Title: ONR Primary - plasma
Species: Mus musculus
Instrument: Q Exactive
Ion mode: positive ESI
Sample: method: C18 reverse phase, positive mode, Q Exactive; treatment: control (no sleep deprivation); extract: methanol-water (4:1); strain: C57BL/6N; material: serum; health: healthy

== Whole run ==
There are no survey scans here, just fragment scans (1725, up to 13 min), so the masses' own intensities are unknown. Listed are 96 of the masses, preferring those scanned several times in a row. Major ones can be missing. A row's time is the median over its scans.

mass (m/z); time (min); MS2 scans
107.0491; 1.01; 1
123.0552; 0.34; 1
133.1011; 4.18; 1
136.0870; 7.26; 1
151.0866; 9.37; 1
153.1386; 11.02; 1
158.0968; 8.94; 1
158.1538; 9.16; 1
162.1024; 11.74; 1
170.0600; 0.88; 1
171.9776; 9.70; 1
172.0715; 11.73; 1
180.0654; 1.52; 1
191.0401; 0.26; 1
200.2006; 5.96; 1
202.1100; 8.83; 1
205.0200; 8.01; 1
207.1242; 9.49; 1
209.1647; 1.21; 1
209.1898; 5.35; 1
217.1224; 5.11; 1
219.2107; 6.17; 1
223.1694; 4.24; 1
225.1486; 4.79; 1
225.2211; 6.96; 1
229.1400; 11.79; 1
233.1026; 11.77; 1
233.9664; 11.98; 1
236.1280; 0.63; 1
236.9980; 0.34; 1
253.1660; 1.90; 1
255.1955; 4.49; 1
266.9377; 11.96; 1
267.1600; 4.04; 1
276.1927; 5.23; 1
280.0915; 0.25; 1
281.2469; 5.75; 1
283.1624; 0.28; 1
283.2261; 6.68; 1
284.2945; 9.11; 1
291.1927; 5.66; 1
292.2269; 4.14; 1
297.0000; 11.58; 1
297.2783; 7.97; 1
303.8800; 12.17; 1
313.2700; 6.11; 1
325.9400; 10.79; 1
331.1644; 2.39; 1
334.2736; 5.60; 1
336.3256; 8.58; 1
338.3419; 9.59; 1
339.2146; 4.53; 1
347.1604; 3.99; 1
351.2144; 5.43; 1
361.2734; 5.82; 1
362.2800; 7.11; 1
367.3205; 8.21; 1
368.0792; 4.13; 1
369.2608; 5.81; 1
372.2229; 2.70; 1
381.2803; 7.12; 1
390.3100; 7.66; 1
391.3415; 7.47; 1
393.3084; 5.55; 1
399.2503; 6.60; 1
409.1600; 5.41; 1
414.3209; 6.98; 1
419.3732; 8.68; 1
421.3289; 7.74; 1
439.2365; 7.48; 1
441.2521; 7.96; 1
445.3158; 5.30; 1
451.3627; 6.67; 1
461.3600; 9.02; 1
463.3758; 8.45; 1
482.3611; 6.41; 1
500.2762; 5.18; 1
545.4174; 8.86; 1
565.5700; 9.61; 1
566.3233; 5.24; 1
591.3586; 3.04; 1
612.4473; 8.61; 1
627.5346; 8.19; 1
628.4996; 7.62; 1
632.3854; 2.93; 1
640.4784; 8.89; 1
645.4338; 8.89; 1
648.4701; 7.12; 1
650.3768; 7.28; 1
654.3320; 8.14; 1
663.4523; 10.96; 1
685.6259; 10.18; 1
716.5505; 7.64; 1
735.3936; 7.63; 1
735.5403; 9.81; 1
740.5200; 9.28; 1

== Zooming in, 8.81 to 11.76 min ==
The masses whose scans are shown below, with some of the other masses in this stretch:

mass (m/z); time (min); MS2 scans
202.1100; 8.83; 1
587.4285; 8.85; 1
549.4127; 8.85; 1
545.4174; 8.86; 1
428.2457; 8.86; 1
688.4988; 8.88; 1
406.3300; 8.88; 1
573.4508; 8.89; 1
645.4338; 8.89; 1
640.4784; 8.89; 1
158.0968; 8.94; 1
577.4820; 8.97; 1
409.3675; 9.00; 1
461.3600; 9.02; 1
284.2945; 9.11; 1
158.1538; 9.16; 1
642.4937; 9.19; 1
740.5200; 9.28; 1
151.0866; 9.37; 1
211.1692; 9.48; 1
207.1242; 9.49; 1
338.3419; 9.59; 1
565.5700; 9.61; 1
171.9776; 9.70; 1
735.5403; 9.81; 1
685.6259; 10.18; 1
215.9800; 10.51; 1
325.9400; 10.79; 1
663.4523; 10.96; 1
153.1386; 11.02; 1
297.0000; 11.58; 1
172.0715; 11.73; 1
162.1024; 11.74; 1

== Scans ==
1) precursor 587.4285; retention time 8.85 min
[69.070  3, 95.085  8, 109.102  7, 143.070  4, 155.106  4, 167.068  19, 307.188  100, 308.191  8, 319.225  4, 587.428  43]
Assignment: Small ions: 109.102 C8H13+, 95.085 C7H11+.

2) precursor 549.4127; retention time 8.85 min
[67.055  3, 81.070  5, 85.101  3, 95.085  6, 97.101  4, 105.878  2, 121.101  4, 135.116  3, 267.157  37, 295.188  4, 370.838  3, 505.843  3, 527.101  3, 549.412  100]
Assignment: Small ions: 121.101 C9H13+, 97.101 C7H13+, 95.085 C7H11+, 85.101 C6H13+, 81.070 C6H9+, 67.055 C5H7+. Tentative formulas, best first: C31H58NaO6+, score 0.11.

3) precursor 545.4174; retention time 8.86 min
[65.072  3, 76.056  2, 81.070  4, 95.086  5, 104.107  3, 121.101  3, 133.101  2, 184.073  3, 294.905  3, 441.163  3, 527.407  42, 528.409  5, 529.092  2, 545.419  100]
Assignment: Best ion formula, uncertain: C34H57O5+. This scan alone may not settle the call.

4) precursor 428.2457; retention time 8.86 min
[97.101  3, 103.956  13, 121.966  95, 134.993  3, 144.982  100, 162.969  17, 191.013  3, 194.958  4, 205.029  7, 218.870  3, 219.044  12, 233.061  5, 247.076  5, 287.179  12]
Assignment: Tentative formulas, best first: C22H38NO5S+, score 0.36.

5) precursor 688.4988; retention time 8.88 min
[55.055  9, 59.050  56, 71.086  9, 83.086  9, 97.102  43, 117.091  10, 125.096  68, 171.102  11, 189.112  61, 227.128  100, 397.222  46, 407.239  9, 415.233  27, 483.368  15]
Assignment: Best ion formula, uncertain: C37H70NO10+.
Peaks: 55.055 C4H7+; 59.050 C3H7O+; 71.086 C5H11+; 83.086 C6H11+; 97.102 C7H13+; 117.091 C6H13O2+; 125.096 C8H13O+; 171.102 C9H15O3+; 189.112 C9H17O4+; 227.128 C12H19O4+; 415.233 C21H35O8+; 483.368 C28H51O6+

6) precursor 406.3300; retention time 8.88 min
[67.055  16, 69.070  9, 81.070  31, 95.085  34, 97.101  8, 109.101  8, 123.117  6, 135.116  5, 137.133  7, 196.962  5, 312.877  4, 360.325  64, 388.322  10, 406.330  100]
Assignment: C25H44NO3+ fits the precursor's mass; [M+H]+ of C25H43NO3. Structure not assigned.
Peaks: 67.055 C5H7+; 69.070 C5H9+; 81.070 C6H9+; 95.085 C7H11+; 97.101 C7H13+; 109.101 C8H13+; 123.117 C9H15+; 135.116 C10H15+; 137.133 C10H17+; 360.325 C24H42NO+ (CH2O2 lost); 388.322 C25H42NO2+ (H2O lost); 406.330 C25H44NO3+ precursor

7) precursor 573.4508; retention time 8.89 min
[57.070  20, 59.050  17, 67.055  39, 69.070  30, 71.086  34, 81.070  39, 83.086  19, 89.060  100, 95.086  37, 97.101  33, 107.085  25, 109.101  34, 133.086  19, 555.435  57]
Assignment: Best ion formula, uncertain: C36H61O5+. Another ion of the same compound would help confirm this.
Peaks: 57.070 C4H9+; 59.050 C3H7O+; 67.055 C5H7+; 69.070 C5H9+; 71.086 C5H11+; 81.070 C6H9+; 83.086 C6H11+; 95.086 C7H11+; 97.101 C7H13+; 107.085 C8H11+; 109.101 C8H13+

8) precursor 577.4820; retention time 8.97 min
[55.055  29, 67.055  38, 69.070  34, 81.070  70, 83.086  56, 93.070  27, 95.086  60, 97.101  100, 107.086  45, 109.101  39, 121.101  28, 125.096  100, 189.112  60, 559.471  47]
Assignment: The ion is C36H65O5+.
Peaks: 55.055 C4H7+; 67.055 C5H7+; 69.070 C5H9+; 81.070 C6H9+; 83.086 C6H11+; 93.070 C7H9+; 95.086 C7H11+; 97.101 C7H13+; 107.086 C8H11+; 109.101 C8H13+; 121.101 C9H13+; 125.096 C8H13O+; 189.112 C9H17O4+; 559.471 C36H63O4+ (H2O lost)

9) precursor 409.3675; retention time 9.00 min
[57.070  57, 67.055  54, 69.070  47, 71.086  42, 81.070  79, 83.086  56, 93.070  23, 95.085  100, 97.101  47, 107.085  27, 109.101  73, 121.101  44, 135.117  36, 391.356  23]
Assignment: The ion is C26H49O3+.
Peaks: 57.070 C4H9+; 67.055 C5H7+; 69.070 C5H9+; 71.086 C5H11+; 81.070 C6H9+; 83.086 C6H11+; 93.070 C7H9+; 95.085 C7H11+; 97.101 C7H13+; 107.085 C8H11+; 109.101 C8H13+; 121.101 C9H13+; 135.117 C10H15+; 391.356 C26H47O2+ (H2O lost)

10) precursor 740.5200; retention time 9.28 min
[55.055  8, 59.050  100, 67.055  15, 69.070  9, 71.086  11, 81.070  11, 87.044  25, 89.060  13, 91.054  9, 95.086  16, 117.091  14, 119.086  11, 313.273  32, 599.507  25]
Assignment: The ion is C41H75NO8P+. Likely class: Glycerophospholipids.
Peaks: 55.055 C4H7+; 59.050 C3H7O+; 67.055 C5H7+; 69.070 C5H9+; 71.086 C5H11+; 81.070 C6H9+; 87.044 C4H7O2+; 91.054 C7H7+; 95.086 C7H11+; 117.091 C6H13O2+; 119.086 C9H11+; 313.273 C19H37O3+

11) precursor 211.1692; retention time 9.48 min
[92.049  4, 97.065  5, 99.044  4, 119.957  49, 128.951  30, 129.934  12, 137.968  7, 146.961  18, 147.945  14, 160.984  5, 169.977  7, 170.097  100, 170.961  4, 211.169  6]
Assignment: Best ion formula, uncertain: C13H23O2+. The call may need more than this one scan. Much of the strong signal is not assigned to this ion.

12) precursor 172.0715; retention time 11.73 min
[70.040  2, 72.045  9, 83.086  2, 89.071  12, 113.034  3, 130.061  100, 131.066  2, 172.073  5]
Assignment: Ion C6H10N3O3+, likely [M+H]+ of C6H9N3O3; structure open.
Peaks: 72.045 C3H6NO+; 89.071 C3H9N2O+ (C3HNO2 lost); 130.061 C4H8N3O2+ (C2H2O lost); 172.073 C6H10N3O3+ precursor

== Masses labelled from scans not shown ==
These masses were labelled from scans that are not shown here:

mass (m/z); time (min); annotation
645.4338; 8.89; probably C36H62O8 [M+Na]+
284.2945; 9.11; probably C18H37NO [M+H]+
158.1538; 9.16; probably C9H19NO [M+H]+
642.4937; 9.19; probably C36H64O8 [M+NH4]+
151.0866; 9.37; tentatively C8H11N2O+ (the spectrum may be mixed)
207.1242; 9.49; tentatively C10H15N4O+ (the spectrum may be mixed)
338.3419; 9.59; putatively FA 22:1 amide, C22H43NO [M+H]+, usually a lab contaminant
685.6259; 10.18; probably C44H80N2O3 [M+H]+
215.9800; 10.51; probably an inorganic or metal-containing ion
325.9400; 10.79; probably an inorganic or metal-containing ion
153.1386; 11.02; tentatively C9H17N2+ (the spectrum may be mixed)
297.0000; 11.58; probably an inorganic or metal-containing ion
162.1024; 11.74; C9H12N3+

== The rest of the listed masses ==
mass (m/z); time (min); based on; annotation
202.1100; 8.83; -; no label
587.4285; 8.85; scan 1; no label
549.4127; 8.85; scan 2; no label
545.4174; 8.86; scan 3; tentatively C34H57O5+
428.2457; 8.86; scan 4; no label
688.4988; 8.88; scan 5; tentatively C37H70NO10+
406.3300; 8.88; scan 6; probably C25H43NO3 [M+H]+
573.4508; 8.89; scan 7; tentatively C36H61O5+
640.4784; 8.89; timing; probably [M+NH4]+ of the molecule that gives 645.4338 (C36H62O8)
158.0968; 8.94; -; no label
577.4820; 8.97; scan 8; C36H65O5+
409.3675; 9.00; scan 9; C26H49O3+
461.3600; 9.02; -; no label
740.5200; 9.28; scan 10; C41H75NO8P+
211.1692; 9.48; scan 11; tentatively C13H23O2+ (the spectrum may be mixed)
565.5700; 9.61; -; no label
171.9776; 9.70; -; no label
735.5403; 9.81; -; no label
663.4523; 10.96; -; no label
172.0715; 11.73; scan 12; probably C6H9N3O3 [M+H]+

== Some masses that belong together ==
- At 8.89 min, 2 masses probably come from one molecule, C36H62O8: 645.4338 [M+Na]+ and 640.4784 [M+NH4]+.